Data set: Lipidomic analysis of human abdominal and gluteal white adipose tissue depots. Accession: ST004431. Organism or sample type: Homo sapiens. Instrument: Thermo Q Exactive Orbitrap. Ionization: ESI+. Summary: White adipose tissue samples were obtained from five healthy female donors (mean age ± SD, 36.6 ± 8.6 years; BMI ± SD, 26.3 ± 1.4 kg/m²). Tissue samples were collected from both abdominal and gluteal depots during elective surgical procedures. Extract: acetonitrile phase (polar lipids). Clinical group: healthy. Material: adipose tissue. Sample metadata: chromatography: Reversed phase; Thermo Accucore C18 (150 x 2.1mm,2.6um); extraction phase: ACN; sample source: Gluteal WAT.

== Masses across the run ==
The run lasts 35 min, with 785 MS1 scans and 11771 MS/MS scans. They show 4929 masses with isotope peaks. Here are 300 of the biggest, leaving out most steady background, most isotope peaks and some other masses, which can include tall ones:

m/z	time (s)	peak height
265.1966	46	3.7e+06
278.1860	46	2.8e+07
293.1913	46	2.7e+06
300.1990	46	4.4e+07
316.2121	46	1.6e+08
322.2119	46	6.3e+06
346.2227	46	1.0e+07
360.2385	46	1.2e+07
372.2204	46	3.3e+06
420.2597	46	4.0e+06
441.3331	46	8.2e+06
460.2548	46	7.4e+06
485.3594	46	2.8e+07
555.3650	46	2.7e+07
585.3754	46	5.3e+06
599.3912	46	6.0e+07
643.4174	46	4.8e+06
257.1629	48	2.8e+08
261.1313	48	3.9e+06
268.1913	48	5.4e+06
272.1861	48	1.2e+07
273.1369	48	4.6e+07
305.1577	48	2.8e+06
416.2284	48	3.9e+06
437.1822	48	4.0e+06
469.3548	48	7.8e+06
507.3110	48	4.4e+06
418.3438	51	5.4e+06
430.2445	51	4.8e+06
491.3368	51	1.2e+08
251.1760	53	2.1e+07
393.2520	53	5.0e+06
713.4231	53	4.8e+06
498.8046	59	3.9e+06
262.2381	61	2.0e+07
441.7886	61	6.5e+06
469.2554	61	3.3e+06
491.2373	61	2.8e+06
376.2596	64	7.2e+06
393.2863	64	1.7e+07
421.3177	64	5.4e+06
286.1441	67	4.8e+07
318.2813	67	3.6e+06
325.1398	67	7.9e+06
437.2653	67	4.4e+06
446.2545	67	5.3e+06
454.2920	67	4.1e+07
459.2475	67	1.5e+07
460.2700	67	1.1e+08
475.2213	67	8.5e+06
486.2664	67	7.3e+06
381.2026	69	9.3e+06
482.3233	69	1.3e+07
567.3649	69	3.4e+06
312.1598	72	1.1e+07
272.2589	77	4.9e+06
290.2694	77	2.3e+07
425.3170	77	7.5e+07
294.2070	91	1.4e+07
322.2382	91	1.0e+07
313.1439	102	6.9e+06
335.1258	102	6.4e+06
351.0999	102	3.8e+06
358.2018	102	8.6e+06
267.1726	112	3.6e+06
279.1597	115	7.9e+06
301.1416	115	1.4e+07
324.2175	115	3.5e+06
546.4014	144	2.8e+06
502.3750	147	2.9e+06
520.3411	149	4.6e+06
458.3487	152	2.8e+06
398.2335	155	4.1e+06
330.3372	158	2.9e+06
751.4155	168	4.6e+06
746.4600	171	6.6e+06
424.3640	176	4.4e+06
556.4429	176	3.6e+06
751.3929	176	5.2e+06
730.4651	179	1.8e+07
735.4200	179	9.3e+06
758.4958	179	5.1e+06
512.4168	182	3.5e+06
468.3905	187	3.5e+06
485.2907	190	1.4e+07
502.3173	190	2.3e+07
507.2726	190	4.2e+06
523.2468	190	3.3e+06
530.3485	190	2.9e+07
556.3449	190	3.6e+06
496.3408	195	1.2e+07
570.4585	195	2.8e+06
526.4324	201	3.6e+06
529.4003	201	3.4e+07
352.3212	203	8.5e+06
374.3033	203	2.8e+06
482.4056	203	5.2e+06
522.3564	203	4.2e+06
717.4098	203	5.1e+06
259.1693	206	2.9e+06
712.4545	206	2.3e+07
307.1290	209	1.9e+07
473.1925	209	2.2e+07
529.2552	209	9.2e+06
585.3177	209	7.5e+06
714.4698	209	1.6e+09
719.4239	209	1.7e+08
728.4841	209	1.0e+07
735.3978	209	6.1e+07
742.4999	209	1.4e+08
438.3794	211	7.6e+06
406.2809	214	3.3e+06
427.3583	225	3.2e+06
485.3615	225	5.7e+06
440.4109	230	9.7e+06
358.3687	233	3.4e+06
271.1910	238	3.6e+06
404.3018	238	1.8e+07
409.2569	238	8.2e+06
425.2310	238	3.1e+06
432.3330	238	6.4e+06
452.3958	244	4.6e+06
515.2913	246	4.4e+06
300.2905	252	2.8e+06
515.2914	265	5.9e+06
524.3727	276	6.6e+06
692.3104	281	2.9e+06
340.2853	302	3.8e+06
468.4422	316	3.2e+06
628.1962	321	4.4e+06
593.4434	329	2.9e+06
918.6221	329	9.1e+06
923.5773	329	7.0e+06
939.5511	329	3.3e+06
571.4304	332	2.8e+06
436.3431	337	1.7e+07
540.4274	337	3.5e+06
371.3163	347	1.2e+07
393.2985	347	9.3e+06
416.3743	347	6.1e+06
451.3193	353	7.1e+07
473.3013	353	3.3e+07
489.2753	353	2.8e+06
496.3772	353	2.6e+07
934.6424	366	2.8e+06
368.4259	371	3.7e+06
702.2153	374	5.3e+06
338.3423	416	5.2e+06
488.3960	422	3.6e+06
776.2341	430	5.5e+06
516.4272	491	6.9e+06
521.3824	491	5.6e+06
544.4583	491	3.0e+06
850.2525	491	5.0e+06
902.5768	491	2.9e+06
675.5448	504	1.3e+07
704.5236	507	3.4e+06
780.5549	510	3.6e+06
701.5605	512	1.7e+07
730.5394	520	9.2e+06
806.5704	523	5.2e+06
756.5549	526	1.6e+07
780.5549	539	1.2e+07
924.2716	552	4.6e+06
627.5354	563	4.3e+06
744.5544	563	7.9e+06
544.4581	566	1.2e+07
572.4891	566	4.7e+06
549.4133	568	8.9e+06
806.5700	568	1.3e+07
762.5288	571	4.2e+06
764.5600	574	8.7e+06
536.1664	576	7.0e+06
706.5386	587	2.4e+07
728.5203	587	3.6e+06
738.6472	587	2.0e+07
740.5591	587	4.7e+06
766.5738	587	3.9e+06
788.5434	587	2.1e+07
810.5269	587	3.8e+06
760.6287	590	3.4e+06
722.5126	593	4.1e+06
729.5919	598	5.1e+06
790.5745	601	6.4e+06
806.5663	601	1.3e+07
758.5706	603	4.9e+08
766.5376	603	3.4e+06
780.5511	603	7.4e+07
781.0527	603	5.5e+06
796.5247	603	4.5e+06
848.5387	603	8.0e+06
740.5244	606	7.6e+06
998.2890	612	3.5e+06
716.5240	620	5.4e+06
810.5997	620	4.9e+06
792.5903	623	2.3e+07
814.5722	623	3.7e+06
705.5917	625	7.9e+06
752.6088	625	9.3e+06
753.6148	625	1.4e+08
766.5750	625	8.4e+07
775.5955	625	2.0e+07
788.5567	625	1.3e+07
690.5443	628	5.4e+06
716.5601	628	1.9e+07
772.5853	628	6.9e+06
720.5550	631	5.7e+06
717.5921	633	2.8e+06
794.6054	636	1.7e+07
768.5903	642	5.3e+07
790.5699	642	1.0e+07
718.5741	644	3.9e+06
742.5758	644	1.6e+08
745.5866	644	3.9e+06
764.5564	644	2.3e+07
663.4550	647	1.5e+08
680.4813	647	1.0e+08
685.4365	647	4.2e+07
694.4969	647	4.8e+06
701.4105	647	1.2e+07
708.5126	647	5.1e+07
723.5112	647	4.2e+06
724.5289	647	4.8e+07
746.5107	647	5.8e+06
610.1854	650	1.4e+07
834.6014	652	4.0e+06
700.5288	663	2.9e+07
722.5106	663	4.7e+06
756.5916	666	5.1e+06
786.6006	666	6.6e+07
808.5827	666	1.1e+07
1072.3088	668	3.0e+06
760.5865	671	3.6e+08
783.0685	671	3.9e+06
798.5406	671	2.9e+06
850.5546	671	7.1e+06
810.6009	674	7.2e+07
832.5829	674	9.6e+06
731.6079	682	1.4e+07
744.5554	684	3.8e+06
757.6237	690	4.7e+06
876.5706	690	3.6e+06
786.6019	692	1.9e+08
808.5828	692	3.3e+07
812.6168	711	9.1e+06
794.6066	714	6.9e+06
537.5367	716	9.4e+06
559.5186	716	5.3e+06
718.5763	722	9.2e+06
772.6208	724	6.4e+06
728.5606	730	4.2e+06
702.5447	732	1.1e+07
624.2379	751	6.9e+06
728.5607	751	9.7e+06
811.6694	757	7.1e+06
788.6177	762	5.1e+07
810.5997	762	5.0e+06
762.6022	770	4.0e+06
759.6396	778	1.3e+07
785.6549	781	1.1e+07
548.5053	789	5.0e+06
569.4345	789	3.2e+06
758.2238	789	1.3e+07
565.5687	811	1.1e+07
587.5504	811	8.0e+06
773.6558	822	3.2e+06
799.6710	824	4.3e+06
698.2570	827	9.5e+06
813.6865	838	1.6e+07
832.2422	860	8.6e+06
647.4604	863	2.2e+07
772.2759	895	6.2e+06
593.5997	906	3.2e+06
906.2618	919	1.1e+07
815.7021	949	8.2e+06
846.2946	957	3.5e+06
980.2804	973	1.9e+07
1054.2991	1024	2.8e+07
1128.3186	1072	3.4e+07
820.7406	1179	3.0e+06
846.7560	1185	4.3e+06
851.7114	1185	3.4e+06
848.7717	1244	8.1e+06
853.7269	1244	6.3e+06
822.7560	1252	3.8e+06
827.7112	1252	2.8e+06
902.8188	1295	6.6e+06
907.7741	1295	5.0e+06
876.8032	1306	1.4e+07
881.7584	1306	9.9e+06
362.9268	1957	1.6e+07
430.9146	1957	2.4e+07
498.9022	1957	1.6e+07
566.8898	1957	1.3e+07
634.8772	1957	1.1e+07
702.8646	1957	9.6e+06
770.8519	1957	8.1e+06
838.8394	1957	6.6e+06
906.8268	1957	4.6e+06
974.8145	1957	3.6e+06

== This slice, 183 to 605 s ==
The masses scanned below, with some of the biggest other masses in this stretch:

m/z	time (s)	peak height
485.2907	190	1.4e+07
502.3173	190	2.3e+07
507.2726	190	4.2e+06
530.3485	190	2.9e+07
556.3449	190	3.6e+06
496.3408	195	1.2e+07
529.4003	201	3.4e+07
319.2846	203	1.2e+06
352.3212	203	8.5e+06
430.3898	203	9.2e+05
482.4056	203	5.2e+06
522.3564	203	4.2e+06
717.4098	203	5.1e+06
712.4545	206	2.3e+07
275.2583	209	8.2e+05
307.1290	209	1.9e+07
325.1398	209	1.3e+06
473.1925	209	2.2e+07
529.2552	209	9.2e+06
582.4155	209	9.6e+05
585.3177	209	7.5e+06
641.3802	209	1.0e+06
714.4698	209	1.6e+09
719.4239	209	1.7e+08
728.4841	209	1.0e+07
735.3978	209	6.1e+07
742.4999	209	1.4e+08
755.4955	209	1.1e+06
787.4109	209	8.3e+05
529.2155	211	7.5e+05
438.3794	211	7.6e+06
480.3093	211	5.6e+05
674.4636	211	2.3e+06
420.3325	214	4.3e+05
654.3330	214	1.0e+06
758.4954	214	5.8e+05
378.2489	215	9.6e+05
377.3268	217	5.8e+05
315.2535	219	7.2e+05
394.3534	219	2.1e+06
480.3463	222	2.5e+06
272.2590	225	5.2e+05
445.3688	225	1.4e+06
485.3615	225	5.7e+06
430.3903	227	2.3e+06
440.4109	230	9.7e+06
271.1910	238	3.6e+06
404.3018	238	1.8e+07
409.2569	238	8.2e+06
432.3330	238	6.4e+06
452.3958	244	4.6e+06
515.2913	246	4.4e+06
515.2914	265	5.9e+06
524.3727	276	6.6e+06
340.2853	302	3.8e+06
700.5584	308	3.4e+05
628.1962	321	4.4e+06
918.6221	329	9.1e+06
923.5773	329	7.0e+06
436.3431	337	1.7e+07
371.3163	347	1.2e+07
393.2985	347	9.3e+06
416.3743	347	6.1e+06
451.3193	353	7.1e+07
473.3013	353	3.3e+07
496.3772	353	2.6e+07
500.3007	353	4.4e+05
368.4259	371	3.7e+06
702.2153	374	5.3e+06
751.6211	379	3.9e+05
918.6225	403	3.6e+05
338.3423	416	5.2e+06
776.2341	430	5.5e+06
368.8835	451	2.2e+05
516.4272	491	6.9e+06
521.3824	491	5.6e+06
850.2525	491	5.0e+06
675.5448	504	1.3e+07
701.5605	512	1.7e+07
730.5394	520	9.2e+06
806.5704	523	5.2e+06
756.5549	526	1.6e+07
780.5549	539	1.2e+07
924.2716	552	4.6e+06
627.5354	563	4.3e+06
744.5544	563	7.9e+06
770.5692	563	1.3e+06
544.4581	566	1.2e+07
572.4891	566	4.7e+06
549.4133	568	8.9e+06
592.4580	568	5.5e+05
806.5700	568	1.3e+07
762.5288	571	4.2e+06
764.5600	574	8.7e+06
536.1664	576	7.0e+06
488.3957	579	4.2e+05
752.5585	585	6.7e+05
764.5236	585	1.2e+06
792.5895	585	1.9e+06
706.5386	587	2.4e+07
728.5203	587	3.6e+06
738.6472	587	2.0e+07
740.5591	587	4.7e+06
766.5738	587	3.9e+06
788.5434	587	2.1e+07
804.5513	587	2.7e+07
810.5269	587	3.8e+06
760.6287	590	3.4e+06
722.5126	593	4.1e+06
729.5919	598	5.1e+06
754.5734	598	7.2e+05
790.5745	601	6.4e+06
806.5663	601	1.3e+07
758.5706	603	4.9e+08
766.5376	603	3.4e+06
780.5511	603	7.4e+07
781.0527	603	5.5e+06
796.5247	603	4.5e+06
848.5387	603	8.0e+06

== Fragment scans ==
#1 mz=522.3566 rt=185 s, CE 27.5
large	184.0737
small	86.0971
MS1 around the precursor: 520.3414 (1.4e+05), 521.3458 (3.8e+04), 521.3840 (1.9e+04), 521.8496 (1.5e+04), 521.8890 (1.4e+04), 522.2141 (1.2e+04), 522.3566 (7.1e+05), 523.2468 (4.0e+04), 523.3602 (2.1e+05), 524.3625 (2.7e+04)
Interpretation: Composition C26H53NO7P+; not identified further. Confidence 1.00. Likely class: Glycerophospholipids.
Fragment ions: m/z 184.0737 C5H15NO4P+ | m/z 86.0971 C5H12N+

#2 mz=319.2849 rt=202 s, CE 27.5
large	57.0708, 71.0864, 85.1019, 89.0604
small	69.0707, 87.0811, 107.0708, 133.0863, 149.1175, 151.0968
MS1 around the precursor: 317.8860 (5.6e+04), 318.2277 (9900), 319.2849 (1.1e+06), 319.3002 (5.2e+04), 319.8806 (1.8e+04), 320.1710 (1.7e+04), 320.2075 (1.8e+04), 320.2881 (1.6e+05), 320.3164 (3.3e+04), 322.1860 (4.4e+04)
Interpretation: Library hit: Triethylene Glycol Monododecyl Ether; C18H38O4; [M+H]+; CCCCCCCCCCCCOCCOCCOCCO. Branching and double-bond position are not determined by this spectrum.
Fragment ions: m/z 151.0968 C6H15O4+ (C12H24 lost) | m/z 107.0708 C4H11O3+ | m/z 85.1019 C6H13+ | m/z 71.0864 C5H11+ | m/z 57.0708 C4H9+

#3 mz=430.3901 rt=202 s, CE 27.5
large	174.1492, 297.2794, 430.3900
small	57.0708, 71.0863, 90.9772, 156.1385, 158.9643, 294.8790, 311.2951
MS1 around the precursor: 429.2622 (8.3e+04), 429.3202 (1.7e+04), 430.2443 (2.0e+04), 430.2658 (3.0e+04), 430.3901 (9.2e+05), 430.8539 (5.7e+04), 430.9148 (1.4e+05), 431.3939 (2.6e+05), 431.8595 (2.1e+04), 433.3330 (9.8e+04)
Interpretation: C25H52NO4+; most likely C25H51NO4 as [M+H]+. No structure assigned. Confidence 0.95. Likely class: Fatty Acyls.
Chance of each structure for C25H51NO4 [M+H]+: CCCCCCCCCCCCCCCC(=O)OC(C)CN(CC(C)O)CC(C)O (in silico), p=0.13 | other, p=0.87
Fragment ions: m/z 430.3900 precursor | m/z 311.2951 C20H39O2+ (C5H13NO2 lost) | m/z 297.2794 C19H37O2+ (C6H15NO2 lost) | m/z 174.1492 C9H20NO2+ | m/z 156.1385 C9H18NO+ | m/z 71.0863 C5H11+ | m/z 57.0708 C4H9+

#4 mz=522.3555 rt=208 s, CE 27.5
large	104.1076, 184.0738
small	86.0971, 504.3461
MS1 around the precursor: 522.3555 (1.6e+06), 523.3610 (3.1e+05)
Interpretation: lysophosphatidylcholine; LPC 18:1; C26H52NO7P; [M+H]+. The chain is known only by its carbons and double bonds.
Fragment ions: m/z 504.3461 C26H51NO6P+ (H2O lost) | m/z 184.0738 C5H15NO4P+ | m/z 104.1076 C5H14NO+ | m/z 86.0971 C5H12N+

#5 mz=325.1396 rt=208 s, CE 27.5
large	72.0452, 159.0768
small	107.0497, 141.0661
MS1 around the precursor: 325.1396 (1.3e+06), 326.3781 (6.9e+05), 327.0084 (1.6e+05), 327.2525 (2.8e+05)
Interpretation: Best ion formula, uncertain: C15H21N2O6+. May be an in-source fragment. Confidence 0.85.
Fragment ions: m/z 159.0768 C6H11N2O3+ (C9H10O3 lost) | m/z 141.0661 C6H9N2O2+ (C9H12O4 lost) | m/z 107.0497 C7H7O+ | m/z 72.0452 C3H6NO+

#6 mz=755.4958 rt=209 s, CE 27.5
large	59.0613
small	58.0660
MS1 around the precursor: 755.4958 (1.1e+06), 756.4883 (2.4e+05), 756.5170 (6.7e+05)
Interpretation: Best ion formula, uncertain: C42H67N4O8+. Another ion of the same compound would help confirm this. Confidence 0.90.
Fragment ions: m/z 59.0613 C2H7N2+ | m/z 58.0660 C3H8N+

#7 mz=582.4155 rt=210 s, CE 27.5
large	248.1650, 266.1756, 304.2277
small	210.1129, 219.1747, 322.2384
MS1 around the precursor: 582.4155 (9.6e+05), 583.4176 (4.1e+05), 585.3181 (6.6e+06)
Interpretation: [M+H]+ of C36H55NO5, probably CC(C)(C)c1cc(CCC(=O)NCCOC(=O)CCc2cc(C(C)(C)C)c(O)c(C(C)(C)C)c2)cc(C(C)(C)C)c1O. Confidence 0.75.
Chance of each structure for C36H55NO5 [M+H]+: CC(C)(C)c1cc(CCC(=O)NCCOC(=O)CCc2cc(C(C)(C)C)c(O)c(C(C)(C)C)c2)cc(C(C)(C)C)c1O, p=0.75 | other, p=0.25
Fragment ions: m/z 322.2384 C19H32NO3+ | m/z 304.2277 C19H30NO2+ from *CCNC(=O)CCc1cc(C(C)(C)C)c(O)c(C(C)(C)C)c1 | m/z 266.1756 C15H24NO3+ | m/z 248.1650 C15H22NO2+ | m/z 219.1747 C15H23O+ from *Cc1cc(C(C)(C)C)c(O)c(C(C)(C)C)c1 | m/z 210.1129 C11H16NO3+

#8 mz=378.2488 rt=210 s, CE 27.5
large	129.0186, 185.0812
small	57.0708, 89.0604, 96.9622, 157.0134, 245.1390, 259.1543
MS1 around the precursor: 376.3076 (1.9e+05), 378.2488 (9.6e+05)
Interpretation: [M+NH4]+ of C18H32O7, probably Tributyl citrate, CCCCOC(=O)CC(O)(CC(=O)OCCCC)C(=O)OCCCC. Confidence 0.73. Likely class: Carboxylic acids and derivatives.
Chance of each structure for C18H32O7 [M+NH4]+: Tributyl citrate, CCCCOC(=O)CC(O)(CC(=O)OCCCC)C(=O)OCCCC, p=0.73 | tris(2-methylpropyl) 2-hydroxypropane-1,2,3-tricarboxylate, CC(C)COC(=O)CC(O)(CC(=O)OCC(C)C)C(=O)OCC(C)C, p=0.05 | dibutyl 2-(1-butylperoxyethenyl)-2-hydroxybutanedioate, C=C(OOCCCC)C(O)(CC(=O)OCCCC)C(=O)OCCCC, p=0.03 | other, p=0.19
Fragment ions: m/z 259.1543 C13H23O5+ (C5H13NO2 lost) | m/z 245.1390 C12H21O5+ from *C(O)(CC(=O)OCCCC)C(=O)OCCCC | m/z 185.0812 C9H13O4+ | m/z 157.0134 C6H5O5+ | m/z 129.0186 C5H5O4+ | m/z 89.0604 C4H9O2+ | m/z 57.0708 C4H9+ from *CCCC

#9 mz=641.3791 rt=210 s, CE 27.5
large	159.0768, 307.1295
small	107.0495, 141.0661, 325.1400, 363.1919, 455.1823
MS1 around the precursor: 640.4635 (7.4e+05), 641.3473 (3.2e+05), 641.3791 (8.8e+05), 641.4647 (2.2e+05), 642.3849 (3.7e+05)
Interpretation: C36H53N2O8+; most likely C36H52N2O8 as [M+H]+. No structure assigned. Confidence 0.74.
Fragment ions: m/z 455.1823 C24H27N2O7+ (C12H26O lost) | m/z 363.1919 C19H27N2O5+ | m/z 325.1400 C15H21N2O6+ | m/z 307.1295 C15H19N2O5+ | m/z 159.0768 C6H11N2O3+ | m/z 141.0661 C6H9N2O2+ | m/z 107.0495 C7H7O+

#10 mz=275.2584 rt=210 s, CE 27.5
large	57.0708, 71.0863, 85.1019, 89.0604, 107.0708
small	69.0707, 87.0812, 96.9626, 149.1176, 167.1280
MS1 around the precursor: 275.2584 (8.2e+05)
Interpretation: Tentatively 2-(2-dodecoxyethoxy)ethanol, CCCCCCCCCCCCOCCOCCO or a related isomer (C16H34O3, [M+H]+). Confidence 0.59. Likely class: Organooxygen compounds.
Fragment ions: m/z 149.1176 C7H17O3+ (C9H18 lost) | m/z 107.0708 C4H11O3+ (C12H24 lost) | m/z 87.0812 C5H11O+ (C11H24O2 lost) | m/z 85.1019 C6H13+ (C10H22O3 lost) | m/z 71.0863 C5H11+ | m/z 69.0707 C5H9+ | m/z 57.0708 C4H9+

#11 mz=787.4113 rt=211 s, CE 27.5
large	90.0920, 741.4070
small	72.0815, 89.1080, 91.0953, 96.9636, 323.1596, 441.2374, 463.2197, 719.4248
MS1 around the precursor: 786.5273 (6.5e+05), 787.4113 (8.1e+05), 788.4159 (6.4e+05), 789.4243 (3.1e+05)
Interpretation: Neutral losses: CH2O2 to 741.4070. Small ions: 90.0920 C4H12NO+, 89.1080 C4H13N2+, 72.0815 C4H10N+.

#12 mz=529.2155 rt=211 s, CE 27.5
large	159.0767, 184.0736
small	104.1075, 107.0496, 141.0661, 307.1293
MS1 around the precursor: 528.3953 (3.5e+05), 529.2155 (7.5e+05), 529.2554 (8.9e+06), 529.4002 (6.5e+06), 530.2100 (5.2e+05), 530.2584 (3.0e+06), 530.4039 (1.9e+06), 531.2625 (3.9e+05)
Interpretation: Small ions: 159.0767 C6H11N2O3+, 141.0661 C6H9N2O2+, 107.0496 C7H7O+, 104.1075 C5H14NO+. Ranked ion formulas (unconfirmed): C22H33N4O11+ 0.10. The spectrum may be mixed.

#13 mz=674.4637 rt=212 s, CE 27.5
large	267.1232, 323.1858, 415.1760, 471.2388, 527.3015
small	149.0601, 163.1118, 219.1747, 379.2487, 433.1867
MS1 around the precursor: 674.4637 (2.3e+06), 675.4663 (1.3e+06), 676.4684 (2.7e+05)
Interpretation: [M+NH4]+ of C39H60O8, probably CC(C)(C)c1cc(CCC(=O)OCC(CO)(CO)COC(=O)CCc2cc(C(C)(C)C)c(O)c(C(C)(C)C)c2)cc(C(C)(C)C)c1O. Confidence 0.77. Likely class: Benzene and substituted derivatives.
Chance of each structure for C39H60O8 [M+NH4]+: CC(C)(C)c1cc(CCC(=O)OCC(CO)(CO)COC(=O)CCc2cc(C(C)(C)C)c(O)c(C(C)(C)C)c2)cc(C(C)(C)C)c1O, p=0.77 | other, p=0.23
Fragment ions: m/z 433.1867 C23H29O8+ | m/z 379.2487 C22H35O5+ | m/z 323.1858 C18H27O5+ | m/z 267.1232 C14H19O5+ | m/z 219.1747 C15H23O+ from *Cc1cc(C(C)(C)C)c(O)c(C(C)(C)C)c1 | m/z 163.1118 C11H15O+ | m/z 149.0601 C9H9O2+

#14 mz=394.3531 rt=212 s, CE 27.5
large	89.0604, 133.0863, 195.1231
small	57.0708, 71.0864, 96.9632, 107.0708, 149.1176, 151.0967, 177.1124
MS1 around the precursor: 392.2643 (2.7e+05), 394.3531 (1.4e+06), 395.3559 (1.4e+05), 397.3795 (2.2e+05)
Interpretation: C21H48NO5+; most likely C21H44O5 as [M+NH4]+. No structure assigned. Confidence 0.97. Likely class: Organooxygen compounds.
Chance of each structure for C21H44O5 [M+NH4]+: 2-[2-[2-(2-tridecoxyethoxy)ethoxy]ethoxy]ethanol, CCCCCCCCCCCCCOCCOCCOCCOCCO, p=0.09 | 2-[2-[2-(2-tridecan-7-yloxyethoxy)ethoxy]ethoxy]ethanol, CCCCCCC(CCCCCC)OCCOCCOCCOCCO, p=0.06 | CCCCCCCCCCCC(C)OCCOCCOCCOCCO (in silico), p=0.04 | other, p=0.81
Fragment ions: m/z 195.1231 C8H19O5+ (C13H29N lost) | m/z 151.0967 C6H15O4+ | m/z 149.1176 C7H17O3+ | m/z 107.0708 C4H11O3+ | m/z 71.0864 C5H11+ | m/z 57.0708 C4H9+

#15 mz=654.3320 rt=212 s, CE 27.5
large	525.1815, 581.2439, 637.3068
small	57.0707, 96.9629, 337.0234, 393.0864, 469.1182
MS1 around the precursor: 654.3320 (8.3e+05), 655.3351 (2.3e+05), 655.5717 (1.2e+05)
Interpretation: Best ion formula, uncertain: C33H54NO8P2+. Confidence 0.58.
Chance of each structure for C33H50O8P2 [M+NH4]+: CC(C)(C)c1ccc(OP2(=O)OCC3(CO2)COP(=O)(Oc2ccc(C(C)(C)C)cc2C(C)(C)C)OC3)c(C(C)(C)C)c1, p=0.29 | other, p=0.71
Fragment ions: m/z 637.3068 C33H51O8P2+ (NH3 lost) | m/z 581.2439 C29H43O8P2+ (C4H11N lost) | m/z 525.1815 C25H35O8P2+ (C8H19N lost) | m/z 469.1182 C21H27O8P2+ (C12H27N lost) | m/z 393.0864 C15H23O8P2+ | m/z 57.0707 C4H9+

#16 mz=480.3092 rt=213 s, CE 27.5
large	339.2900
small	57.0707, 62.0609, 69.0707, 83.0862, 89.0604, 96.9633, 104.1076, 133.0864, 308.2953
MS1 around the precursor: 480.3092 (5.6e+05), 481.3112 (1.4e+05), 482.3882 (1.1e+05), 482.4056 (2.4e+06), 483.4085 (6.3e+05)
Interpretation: Fragments are those of a lysophosphatidylethanolamine. Mass fits LPE 18:1, C23H46NO7P, as [M+H]+.
Fragment ions: m/z 339.2900 C21H39O3+ (C2H8NO4P lost) | m/z 308.2953 C20H38NO+ (C3H9O6P lost) | m/z 133.0864 C6H13O3+ | m/z 89.0604 C4H9O2+ | m/z 83.0862 C6H11+ | m/z 69.0707 C5H9+ | m/z 62.0609 C2H8NO+ | m/z 57.0707 C4H9+

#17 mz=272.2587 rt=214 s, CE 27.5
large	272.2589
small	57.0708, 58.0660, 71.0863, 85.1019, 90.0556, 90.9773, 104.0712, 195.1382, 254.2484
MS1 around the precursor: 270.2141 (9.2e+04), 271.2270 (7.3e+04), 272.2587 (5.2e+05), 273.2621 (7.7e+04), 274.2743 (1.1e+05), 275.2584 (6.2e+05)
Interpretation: Tentatively 2-(Dodecyldimethylammonio)acetate, CCCCCCCCCCCC[N+](C)(C)CC(=O)[O-] or a related isomer (C16H33NO2, [M+H]+). Confidence 0.68. Likely class: Carboxylic acids and derivatives.
Fragment ions: m/z 272.2589 precursor | m/z 254.2484 C16H32NO+ (H2O lost) | m/z 104.0712 C4H10NO2+ (C12H24 lost) | m/z 90.0556 C3H8NO2+ (C13H26 lost) | m/z 85.1019 C6H13+ (C10H21NO2 lost) | m/z 71.0863 C5H11+ | m/z 58.0660 C3H8N+ | m/z 57.0708 C4H9+

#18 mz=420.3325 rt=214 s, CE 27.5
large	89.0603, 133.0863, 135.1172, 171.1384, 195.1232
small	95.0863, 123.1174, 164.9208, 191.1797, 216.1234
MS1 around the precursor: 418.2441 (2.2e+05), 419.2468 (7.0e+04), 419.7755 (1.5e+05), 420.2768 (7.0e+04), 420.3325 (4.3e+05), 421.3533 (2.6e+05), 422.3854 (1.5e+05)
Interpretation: Best ion formula, uncertain: C22H46NO6+. Confidence 0.62.
Fragment ions: m/z 216.1234 C10H18NO4+ | m/z 195.1232 C8H19O5+ | m/z 191.1797 C14H23+ | m/z 171.1384 C10H19O2+ | m/z 135.1172 C10H15+ | m/z 123.1174 C9H15+ | m/z 95.0863 C7H11+

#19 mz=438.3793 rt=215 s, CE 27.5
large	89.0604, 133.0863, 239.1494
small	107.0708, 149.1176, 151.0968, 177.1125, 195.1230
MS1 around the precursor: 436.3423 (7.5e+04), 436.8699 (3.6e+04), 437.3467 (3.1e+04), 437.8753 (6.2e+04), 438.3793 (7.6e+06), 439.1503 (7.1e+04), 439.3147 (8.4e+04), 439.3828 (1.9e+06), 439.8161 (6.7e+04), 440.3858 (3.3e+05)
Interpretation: C23H52NO6+; most likely C23H48O6 as [M+NH4]+. No structure assigned. Confidence 0.89. Likely class: Organooxygen compounds.
Chance of each structure for C23H48O6 [M+NH4]+: 2-[2-[2-[2-(2-tridecoxyethoxy)ethoxy]ethoxy]ethoxy]ethanol, CCCCCCCCCCCCCOCCOCCOCCOCCOCCO, p=0.13 | CCCCCCCCCCCC(C)OCCOCCOCCOCCOCCO (in silico), p=0.08 | CCCCCCCC(CCCCC)OCCOCCOCCOCCOCCO, p=0.03 | other, p=0.76
Fragment ions: m/z 239.1494 C10H23O6+ (C13H29N lost) | m/z 195.1230 C8H19O5+ | m/z 151.0968 C6H15O4+ | m/z 149.1176 C7H17O3+ | m/z 107.0708 C4H11O3+

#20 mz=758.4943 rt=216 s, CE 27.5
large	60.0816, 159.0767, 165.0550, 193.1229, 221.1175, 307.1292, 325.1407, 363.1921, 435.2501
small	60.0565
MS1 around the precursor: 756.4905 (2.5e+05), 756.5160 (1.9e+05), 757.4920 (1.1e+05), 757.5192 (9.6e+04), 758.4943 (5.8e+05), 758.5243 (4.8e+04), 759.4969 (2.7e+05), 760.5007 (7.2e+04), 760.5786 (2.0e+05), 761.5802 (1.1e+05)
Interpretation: Small ions: 159.0767 C6H11N2O3+.

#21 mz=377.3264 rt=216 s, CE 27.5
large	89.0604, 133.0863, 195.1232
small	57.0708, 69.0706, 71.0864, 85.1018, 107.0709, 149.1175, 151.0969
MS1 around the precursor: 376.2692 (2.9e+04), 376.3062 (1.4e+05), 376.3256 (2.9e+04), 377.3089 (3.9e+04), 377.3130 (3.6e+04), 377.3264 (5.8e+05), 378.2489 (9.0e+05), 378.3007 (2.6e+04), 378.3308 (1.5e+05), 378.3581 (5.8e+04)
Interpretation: Appears at about the same time as scan 14, and the two masses fit one molecule, C21H44O5, as [M+NH4]+ there and [M+H]+ here. Tentatively 2-[2-[2-(2-tridecoxyethoxy)ethoxy]ethoxy]ethanol, CCCCCCCCCCCCCOCCOCCOCCOCCO or a related isomer (C21H44O5, [M+H]+). Confidence 0.56. Likely class: Organooxygen compounds.
Fragment ions: m/z 195.1232 C8H19O5+ (C13H26 lost) | m/z 151.0969 C6H15O4+ | m/z 149.1175 C7H17O3+ | m/z 107.0709 C4H11O3+ | m/z 85.1018 C6H13+ | m/z 71.0864 C5H11+ | m/z 69.0706 C5H9+ | m/z 57.0708 C4H9+

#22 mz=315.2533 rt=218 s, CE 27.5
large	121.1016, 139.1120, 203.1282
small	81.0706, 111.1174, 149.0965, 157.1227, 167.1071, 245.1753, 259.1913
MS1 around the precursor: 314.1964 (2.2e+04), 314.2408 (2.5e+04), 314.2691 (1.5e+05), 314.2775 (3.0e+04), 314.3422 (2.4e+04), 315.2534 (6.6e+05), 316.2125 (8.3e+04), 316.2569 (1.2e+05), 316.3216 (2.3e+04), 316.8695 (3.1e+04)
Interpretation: [M+H]+ of Dibutyl sebacate (C18H34O4); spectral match. C(CCCCCCCC(=O)OCCCC)C(=O)OCCCC. Class: Lipids and lipid-like molecules / Fatty Acyls.
Fragment ions: m/z 259.1913 C14H27O4+ from *OC(=O)CCCCCCCCC(=O)OCCCC | m/z 203.1282 C10H19O4+ (C8H16 lost) | m/z 167.1071 C10H15O2+ | m/z 157.1227 C9H17O2+ from *CCCCC(=O)OCCCC | m/z 149.0965 C10H13O+ | m/z 139.1120 C9H15O+ (C9H20O3 lost) | m/z 121.1016 C9H13+ | m/z 111.1174 C8H15+ | m/z 81.0706 C6H9+

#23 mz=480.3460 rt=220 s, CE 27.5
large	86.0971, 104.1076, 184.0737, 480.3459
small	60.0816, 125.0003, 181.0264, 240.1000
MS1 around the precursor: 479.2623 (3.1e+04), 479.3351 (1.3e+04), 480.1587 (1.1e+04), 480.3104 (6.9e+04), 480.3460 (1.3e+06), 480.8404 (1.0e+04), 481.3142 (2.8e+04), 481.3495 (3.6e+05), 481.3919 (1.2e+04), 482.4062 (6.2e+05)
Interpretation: Composition C24H51NO6P+; not identified further. Confidence 1.00. Likely class: Glycerophospholipids.
Fragment ions: m/z 480.3459 precursor | m/z 240.1000 C8H19NO5P+ | m/z 184.0737 C5H15NO4P+ | m/z 181.0264 C5H10O5P+ | m/z 125.0003 C2H6O4P+ | m/z 104.1076 C5H14NO+ | m/z 86.0971 C5H12N+ | m/z 60.0816 C3H10N+

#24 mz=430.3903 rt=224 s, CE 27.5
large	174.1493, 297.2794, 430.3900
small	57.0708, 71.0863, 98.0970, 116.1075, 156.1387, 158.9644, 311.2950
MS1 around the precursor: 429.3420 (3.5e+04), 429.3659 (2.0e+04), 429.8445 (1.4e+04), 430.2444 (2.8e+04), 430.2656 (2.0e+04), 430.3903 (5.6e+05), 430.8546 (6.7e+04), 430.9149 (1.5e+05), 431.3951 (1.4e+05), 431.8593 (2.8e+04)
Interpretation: C25H52NO4+; most likely C25H51NO4 as [M+H]+. No structure assigned. Confidence 0.94. Likely class: Fatty Acyls.
Chance of each structure for C25H51NO4 [M+H]+: CCCCCCCCCCCCCCCC(=O)OC(C)CN(CC(C)O)CC(C)O (in silico), p=0.19 | other, p=0.81
Fragment ions: m/z 430.3900 precursor | m/z 311.2950 C20H39O2+ (C5H13NO2 lost) | m/z 297.2794 C19H37O2+ (C6H15NO2 lost) | m/z 174.1493 C9H20NO2+ | m/z 156.1387 C9H18NO+ | m/z 116.1075 C6H14NO+ | m/z 98.0970 C6H12N+ | m/z 71.0863 C5H11+ | m/z 57.0708 C4H9+

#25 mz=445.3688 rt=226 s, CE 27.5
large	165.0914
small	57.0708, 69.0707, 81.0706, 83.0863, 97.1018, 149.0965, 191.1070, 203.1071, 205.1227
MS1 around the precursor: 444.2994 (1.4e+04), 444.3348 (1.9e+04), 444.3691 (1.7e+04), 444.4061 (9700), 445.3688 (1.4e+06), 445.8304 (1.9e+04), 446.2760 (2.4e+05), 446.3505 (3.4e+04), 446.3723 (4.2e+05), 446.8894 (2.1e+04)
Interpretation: Composition C29H49O3+; not identified further. Confidence 1.00. Likely class: Prenol lipids.
Fragment ions: m/z 205.1227 C13H17O2+ | m/z 203.1071 C13H15O2+ | m/z 191.1070 C12H15O2+ | m/z 165.0914 C10H13O2+ | m/z 149.0965 C10H13O+ | m/z 97.1018 C7H13+ | m/z 83.0863 C6H11+ | m/z 81.0706 C6H9+ | m/z 69.0707 C5H9+ | m/z 57.0708 C4H9+

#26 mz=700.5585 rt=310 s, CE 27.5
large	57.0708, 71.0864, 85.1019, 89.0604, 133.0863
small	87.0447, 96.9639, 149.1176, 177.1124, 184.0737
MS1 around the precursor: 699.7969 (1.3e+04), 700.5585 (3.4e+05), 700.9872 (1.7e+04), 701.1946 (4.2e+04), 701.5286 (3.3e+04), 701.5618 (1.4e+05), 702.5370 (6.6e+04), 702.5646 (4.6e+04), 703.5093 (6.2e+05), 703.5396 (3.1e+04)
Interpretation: Tentatively CCCCCCCCCCCCCCCCOCCOCCOCCOCCOCCOCCOCCOCCOCCOCCO or a related isomer (C36H74O11, [M+NH4]+). Confidence 0.52. Likely class: Organooxygen compounds.
Chance of each structure for C36H74O11 [M+NH4]+: CCCCCCCCCCCCCCCCOCCOCCOCCOCCOCCOCCOCCOCCOCCOCCO, p=0.40 | other, p=0.60
Fragment ions: m/z 177.1124 C8H17O4+ | m/z 149.1176 C7H17O3+ | m/z 133.0863 C6H13O3+ | m/z 89.0604 C4H9O2+ | m/z 87.0447 C4H7O2+ | m/z 85.1019 C6H13+ | m/z 71.0864 C5H11+ | m/z 57.0708 C4H9+

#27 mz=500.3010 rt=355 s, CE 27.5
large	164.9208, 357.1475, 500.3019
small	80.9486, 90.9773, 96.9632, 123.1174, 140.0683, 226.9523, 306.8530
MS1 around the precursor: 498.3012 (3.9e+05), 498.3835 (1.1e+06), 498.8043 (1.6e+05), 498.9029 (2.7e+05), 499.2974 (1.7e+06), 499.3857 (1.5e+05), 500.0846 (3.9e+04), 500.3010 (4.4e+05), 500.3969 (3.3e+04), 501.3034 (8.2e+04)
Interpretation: Small ions: 123.1174 C9H15+.

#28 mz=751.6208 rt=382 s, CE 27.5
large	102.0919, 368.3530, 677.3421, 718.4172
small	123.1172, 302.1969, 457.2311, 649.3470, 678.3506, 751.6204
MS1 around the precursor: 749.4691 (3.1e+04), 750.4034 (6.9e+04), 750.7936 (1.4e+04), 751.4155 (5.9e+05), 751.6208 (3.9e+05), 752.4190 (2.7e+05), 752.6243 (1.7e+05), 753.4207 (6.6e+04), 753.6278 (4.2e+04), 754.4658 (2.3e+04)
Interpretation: Small ions: 123.1172 C9H15+, 102.0919 C5H12NO+. The spectrum may be mixed.

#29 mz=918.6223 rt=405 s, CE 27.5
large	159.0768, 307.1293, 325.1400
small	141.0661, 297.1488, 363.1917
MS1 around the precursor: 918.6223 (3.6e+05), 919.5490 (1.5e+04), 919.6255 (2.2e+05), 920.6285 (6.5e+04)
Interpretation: Small ions: 159.0768 C6H11N2O3+, 141.0661 C6H9N2O2+.

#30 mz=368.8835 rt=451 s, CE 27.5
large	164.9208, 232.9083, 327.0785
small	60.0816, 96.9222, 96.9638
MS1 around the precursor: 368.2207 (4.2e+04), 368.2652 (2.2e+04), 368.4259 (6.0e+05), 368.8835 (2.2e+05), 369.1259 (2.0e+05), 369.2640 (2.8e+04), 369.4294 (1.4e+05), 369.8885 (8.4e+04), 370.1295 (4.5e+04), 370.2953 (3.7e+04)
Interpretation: Likely inorganic or metal-containing ion. Confidence 0.80. The spectrum may be mixed.

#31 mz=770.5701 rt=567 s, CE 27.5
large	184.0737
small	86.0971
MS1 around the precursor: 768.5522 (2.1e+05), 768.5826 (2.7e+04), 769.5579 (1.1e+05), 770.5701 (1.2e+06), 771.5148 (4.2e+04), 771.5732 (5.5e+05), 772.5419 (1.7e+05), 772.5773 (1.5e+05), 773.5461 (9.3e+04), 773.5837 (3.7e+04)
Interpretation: Composition C43H81NO8P+; not identified further. Confidence 1.00. Likely class: Glycerophospholipids.
Fragment ions: m/z 184.0737 C5H15NO4P+ | m/z 86.0971 C5H12N+

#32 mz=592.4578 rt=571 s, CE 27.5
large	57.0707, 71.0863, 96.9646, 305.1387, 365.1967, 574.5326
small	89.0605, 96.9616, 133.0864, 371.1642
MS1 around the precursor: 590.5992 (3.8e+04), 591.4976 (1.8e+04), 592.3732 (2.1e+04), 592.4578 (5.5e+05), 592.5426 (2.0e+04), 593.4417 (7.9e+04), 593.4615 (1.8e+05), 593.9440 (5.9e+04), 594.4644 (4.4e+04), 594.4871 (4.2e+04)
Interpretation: Composition C35H62NO6+; not identified further. Confidence 0.96. Likely class: Benzene and substituted derivatives.
Fragment ions: m/z 365.1967 C20H29O6+ | m/z 305.1387 C17H21O5+ | m/z 71.0863 C5H11+ | m/z 57.0707 C4H9+

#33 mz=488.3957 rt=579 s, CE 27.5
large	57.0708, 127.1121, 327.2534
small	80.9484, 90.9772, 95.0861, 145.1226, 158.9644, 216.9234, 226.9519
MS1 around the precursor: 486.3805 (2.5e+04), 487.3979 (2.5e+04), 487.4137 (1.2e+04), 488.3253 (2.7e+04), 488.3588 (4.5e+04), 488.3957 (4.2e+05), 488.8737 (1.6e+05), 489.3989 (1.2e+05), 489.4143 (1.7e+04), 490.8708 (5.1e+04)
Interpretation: Composition C27H54NO6+; not identified further. Confidence 1.00. Likely class: Glycerolipids. May be an in-source fragment.
Fragment ions: m/z 327.2534 C19H35O4+ (C8H19NO2 lost) | m/z 145.1226 C8H17O2+ | m/z 127.1121 C8H15O+ | m/z 95.0861 C7H11+ | m/z 57.0708 C4H9+

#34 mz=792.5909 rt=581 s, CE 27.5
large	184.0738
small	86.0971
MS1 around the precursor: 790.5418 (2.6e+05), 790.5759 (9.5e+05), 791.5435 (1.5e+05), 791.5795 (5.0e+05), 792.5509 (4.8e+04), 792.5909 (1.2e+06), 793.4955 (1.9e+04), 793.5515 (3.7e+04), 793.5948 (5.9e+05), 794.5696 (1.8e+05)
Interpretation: Lipid: PC O-38:6 (C46H82NO7P, [M+H]+).
Fragment ions: m/z 184.0738 C5H15NO4P+ | m/z 86.0971 C5H12N+

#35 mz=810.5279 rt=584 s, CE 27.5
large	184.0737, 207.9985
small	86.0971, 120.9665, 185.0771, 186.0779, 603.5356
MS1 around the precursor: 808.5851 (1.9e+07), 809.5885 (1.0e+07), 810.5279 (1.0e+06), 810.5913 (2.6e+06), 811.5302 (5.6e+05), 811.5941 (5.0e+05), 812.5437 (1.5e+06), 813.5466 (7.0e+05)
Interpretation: Composition C42H78NNaO10P+; not identified further. Confidence 0.95. Likely class: Glycerophospholipids. Another ion of the same compound would help confirm this.
Fragment ions: m/z 207.9985 C3H8NNaO6P+ | m/z 86.0971 C5H12N+

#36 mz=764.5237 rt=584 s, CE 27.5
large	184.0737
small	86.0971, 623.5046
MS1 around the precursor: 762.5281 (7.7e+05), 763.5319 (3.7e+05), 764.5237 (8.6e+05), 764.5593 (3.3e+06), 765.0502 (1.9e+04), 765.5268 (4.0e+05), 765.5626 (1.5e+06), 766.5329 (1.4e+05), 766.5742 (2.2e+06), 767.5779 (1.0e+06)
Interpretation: Composition C43H75NO8P+; not identified further. Confidence 0.99. Likely class: Glycerophospholipids.
Fragment ions: m/z 623.5046 C41H67O4+ (C2H8NO4P lost) | m/z 184.0737 C5H15NO4P+ | m/z 86.0971 C5H12N+

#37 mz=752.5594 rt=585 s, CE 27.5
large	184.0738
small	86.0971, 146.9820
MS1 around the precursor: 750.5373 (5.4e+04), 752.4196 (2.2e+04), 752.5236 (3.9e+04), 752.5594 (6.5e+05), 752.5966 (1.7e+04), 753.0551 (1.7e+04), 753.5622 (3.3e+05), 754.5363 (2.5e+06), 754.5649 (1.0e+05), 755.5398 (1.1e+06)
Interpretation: C43H79NO7P+; most likely C43H78NO7P as [M+H]+. No structure assigned. Confidence 0.98. Likely class: Glycerophospholipids.
Fragment ions: m/z 184.0738 C5H15NO4P+ | m/z 86.0971 C5H12N+

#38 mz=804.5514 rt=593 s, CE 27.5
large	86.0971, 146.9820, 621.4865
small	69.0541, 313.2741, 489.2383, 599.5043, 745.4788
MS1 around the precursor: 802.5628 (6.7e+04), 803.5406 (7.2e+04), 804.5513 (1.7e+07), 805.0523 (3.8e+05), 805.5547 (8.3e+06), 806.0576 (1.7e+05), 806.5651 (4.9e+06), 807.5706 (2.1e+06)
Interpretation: C44H80NNaO8P+; most likely C44H80NO8P as [M+Na]+. No structure assigned. Confidence 0.92. Likely class: Glycerophospholipids.
Fragment ions: m/z 745.4788 C41H71NaO8P+ (C3H9N lost) | m/z 489.2383 C25H39NaO6P+ | m/z 313.2741 C19H37O3+ | m/z 146.9820 C2H5NaO4P+ | m/z 86.0971 C5H12N+

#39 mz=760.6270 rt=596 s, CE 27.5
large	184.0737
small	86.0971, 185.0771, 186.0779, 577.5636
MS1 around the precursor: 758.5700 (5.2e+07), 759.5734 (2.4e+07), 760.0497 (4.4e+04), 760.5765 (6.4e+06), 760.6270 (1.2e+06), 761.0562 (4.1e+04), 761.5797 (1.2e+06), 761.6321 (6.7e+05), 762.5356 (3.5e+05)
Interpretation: Lipid PC O-35:1 (C43H86NO7P, [M+H]+); chains and positions are not fixed. Confidence 0.91.
Fragment ions: m/z 184.0737 C5H15NO4P+ | m/z 86.0971 C5H12N+

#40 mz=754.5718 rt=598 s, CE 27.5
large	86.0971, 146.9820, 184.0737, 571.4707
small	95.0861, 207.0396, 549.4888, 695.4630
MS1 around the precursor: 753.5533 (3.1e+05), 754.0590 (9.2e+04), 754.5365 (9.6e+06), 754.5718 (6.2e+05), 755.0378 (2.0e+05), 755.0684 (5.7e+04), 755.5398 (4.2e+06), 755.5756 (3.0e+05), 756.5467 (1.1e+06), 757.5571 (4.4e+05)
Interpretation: Small ions: 86.0971 C5H12N+. Ranked ion formulas (unconfirmed): C41H82NNaO7P+ 0.21. The spectrum may be mixed.

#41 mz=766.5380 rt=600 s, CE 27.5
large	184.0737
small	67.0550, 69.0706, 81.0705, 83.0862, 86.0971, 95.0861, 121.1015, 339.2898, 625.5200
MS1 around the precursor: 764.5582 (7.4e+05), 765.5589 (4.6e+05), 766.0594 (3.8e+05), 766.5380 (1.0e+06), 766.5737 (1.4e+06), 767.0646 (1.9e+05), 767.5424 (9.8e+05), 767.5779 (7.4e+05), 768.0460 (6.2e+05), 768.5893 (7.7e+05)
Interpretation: Composition C43H77NO8P+; not identified further. Confidence 0.93. Likely class: Glycerophospholipids.
Fragment ions: m/z 625.5200 C41H69O4+ (C2H8NO4P lost) | m/z 339.2898 C21H39O3+ | m/z 184.0737 C5H15NO4P+ | m/z 121.1015 C9H13+ | m/z 95.0861 C7H11+ | m/z 86.0971 C5H12N+ | m/z 83.0862 C6H11+ | m/z 81.0705 C6H9+ | m/z 69.0706 C5H9+ | m/z 67.0550 C5H7+

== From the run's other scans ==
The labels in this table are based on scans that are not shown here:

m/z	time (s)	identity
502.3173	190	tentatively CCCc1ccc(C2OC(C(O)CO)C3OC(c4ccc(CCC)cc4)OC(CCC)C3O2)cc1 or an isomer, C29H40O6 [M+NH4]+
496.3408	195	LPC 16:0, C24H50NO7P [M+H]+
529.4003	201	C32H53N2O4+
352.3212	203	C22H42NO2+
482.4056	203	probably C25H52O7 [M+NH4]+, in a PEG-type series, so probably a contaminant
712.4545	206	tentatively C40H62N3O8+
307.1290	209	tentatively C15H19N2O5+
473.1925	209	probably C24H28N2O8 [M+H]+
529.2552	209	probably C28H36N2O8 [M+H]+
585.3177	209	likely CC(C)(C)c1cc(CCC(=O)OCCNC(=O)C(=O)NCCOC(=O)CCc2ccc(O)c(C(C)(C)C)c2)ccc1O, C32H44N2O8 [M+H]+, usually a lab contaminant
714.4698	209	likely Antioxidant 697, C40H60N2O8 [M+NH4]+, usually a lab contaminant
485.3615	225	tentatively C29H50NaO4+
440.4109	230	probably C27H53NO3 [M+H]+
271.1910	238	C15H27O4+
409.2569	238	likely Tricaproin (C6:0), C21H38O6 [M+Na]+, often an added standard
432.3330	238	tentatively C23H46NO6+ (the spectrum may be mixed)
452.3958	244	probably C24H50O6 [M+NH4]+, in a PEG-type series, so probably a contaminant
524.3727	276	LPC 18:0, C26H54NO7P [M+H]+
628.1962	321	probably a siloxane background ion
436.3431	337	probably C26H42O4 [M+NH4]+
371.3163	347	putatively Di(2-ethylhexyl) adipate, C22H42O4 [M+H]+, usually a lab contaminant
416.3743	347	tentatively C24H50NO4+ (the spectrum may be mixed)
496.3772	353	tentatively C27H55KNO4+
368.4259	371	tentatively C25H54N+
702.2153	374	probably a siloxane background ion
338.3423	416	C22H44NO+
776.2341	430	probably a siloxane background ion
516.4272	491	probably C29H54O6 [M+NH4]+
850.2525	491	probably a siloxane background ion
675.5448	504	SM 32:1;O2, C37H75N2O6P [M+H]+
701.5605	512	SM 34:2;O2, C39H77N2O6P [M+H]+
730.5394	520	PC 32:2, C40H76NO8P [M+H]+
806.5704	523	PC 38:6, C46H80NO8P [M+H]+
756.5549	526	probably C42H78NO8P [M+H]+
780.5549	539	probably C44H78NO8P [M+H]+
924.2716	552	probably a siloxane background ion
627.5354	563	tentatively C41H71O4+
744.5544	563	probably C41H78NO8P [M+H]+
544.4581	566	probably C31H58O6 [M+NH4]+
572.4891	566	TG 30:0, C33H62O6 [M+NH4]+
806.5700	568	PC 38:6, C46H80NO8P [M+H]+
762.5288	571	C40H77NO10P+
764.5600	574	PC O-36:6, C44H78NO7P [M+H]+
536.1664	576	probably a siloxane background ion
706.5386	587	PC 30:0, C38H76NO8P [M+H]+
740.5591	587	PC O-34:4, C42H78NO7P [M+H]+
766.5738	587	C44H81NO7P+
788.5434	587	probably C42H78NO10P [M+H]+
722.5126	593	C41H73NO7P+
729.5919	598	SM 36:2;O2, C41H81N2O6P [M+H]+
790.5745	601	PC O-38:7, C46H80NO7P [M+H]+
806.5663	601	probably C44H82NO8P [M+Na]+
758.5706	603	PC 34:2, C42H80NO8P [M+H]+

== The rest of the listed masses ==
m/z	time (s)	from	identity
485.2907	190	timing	probably [M+H]+ of the molecule that gives 502.3173 (C29H40O6)
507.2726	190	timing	probably [M+Na]+ of the molecule that gives 502.3173 (C29H40O6)
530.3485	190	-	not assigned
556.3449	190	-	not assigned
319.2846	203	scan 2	putatively Triethylene Glycol Monododecyl Ether or an isomer, C18H38O4 [M+H]+, usually a lab contaminant
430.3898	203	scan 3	probably C25H51NO4 [M+H]+
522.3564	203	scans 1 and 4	LPC 18:1, C26H52NO7P [M+H]+
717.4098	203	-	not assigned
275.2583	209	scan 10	tentatively 2-(2-dodecoxyethoxy)ethanol or an isomer, C16H34O3 [M+H]+, usually a lab contaminant
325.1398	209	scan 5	tentatively C15H21N2O6+
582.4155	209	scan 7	likely CC(C)(C)c1cc(CCC(=O)NCCOC(=O)CCc2cc(C(C)(C)C)c(O)c(C(C)(C)C)c2)cc(C(C)(C)C)c1O, C36H55NO5 [M+H]+
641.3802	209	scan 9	probably C36H52N2O8 [M+H]+
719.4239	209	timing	probably [M+Na]+ of the molecule that gives 714.4698 (likely Antioxidant 697), usually a lab contaminant
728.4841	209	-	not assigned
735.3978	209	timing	probably [M+K]+ of the molecule that gives 714.4698 (likely Antioxidant 697), usually a lab contaminant
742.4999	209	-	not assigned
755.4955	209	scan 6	tentatively C42H67N4O8+
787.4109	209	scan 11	not assigned
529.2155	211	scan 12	not assigned
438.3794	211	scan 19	probably C23H48O6 [M+NH4]+, in a PEG-type series, so probably a contaminant
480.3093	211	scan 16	LPE 18:1, C23H46NO7P [M+H]+
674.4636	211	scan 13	likely CC(C)(C)c1cc(CCC(=O)OCC(CO)(CO)COC(=O)CCc2cc(C(C)(C)C)c(O)c(C(C)(C)C)c2)cc(C(C)(C)C)c1O, C39H60O8 [M+NH4]+, usually a lab contaminant
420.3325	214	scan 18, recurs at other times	tentatively C22H46NO6+ (perhaps background, or a peak's tail)
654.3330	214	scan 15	tentatively C33H54NO8P2+
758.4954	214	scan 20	not assigned
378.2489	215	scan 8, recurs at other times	likely Tributyl citrate, C18H32O7 [M+NH4]+, usually a lab contaminant (perhaps background, or a peak's tail)
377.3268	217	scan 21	tentatively 2-[2-[2-(2-tridecoxyethoxy)ethoxy]ethoxy]ethanol or an isomer, C21H44O5 [M+H]+, usually a lab contaminant
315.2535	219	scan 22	putatively Dibutyl sebacate, C18H34O4 [M+H]+, usually a lab contaminant
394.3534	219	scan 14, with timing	probably [M+NH4]+ of the molecule that gives 377.3268 (C21H44O5), usually a lab contaminant
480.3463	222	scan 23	C24H51NO6P+
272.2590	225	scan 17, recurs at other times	tentatively 2-(Dodecyldimethylammonio)acetate or an isomer, C16H33NO2 [M+H]+, usually a lab contaminant (perhaps background, or a peak's tail)
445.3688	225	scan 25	C29H49O3+
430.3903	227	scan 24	probably C25H51NO4 [M+H]+
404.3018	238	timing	probably [M+NH4]+ of the molecule that gives 409.2569 (likely Tricaproin (C6:0)), often an added standard
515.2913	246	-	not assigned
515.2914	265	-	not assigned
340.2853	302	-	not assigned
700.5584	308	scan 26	tentatively CCCCCCCCCCCCCCCCOCCOCCOCCOCCOCCOCCOCCOCCOCCOCCO or an isomer, C36H74O11 [M+NH4]+, usually a lab contaminant
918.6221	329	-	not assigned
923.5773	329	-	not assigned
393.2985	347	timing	probably [M+Na]+ of the molecule that gives 371.3163 (putatively Di(2-ethylhexyl) adipate), usually a lab contaminant
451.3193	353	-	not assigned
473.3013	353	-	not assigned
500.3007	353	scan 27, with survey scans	probably an isotope peak of 499.2973
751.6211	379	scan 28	not assigned
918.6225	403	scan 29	not assigned
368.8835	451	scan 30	probably an inorganic or metal-containing ion
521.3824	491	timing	probably [M+Na]+ of the molecule that gives 516.4272 (C29H54O6)
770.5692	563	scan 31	C43H81NO8P+
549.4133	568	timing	probably [M+Na]+ of the molecule that gives 544.4581 (C31H58O6)
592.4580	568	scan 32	C35H62NO6+
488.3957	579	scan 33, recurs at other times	C27H54NO6+ (perhaps background, or a peak's tail)
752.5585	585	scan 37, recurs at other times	probably C43H78NO7P [M+H]+ (perhaps background, or a peak's tail)
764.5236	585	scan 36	C43H75NO8P+
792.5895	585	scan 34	PC O-38:6, C46H82NO7P [M+H]+
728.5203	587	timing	probably [M+Na]+ of the molecule that gives 706.5386 (PC 30:0)
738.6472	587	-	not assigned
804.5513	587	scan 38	probably C44H80NO8P [M+Na]+
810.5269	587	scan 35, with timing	probably [M+Na]+ of the molecule that gives 788.5434 (C42H78NO10P)
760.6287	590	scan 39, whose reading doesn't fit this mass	not assigned
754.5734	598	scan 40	not assigned
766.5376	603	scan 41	C43H77NO8P+
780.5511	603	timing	probably [M+Na]+ of the molecule that gives 758.5706 (PC 34:2)
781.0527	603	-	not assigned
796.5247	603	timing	probably [M+K]+ of the molecule that gives 758.5706 (PC 34:2)
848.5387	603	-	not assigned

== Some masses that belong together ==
- At 190 s, 3 masses probably come from one molecule, tentatively CCCc1ccc(C2OC(C(O)CO)C3OC(c4ccc(CCC)cc4)OC(CCC)C3O2)cc1 or an isomer (C29H40O6): 502.3173 [M+NH4]+, 485.2907 [M+H]+ and 507.2726 [M+Na]+.
- At 209 s, 3 masses probably come from one molecule, likely Antioxidant 697 (C40H60N2O8), usually a lab contaminant: 714.4698 [M+NH4]+, 719.4239 [M+Na]+ and 735.3978 [M+K]+.
- At 217 s, 2 masses probably come from one molecule, tentatively 2-[2-[2-(2-tridecoxyethoxy)ethoxy]ethoxy]ethanol or an isomer (C21H44O5), usually a lab contaminant: 377.3268 [M+H]+ and 394.3534 [M+NH4]+.
- At 238 s, 2 masses probably come from one molecule, likely Tricaproin (C6:0) (C21H38O6), often an added standard: 409.2569 [M+Na]+ and 404.3018 [M+NH4]+.
- At 347 s, 2 masses probably come from one molecule, putatively Di(2-ethylhexyl) adipate (C22H42O4), usually a lab contaminant: 371.3163 [M+H]+ and 393.2985 [M+Na]+.
- At 491 s, 2 masses probably come from one molecule, C29H54O6: 516.4272 [M+NH4]+ and 521.3824 [M+Na]+.
- At 566 s, 2 masses probably come from one molecule, C31H58O6: 544.4581 [M+NH4]+ and 549.4133 [M+Na]+.
- At 587 s, 2 masses probably come from one molecule, PC 30:0 (C38H76NO8P): 706.5386 [M+H]+ and 728.5203 [M+Na]+.
- At 587 s, 2 masses probably come from one molecule, C42H78NO10P: 788.5434 [M+H]+ and 810.5269 [M+Na]+.
- At 603 s, 3 masses probably come from one molecule, PC 34:2 (C42H80NO8P): 758.5706 [M+H]+, 780.5511 [M+Na]+ and 796.5247 [M+K]+.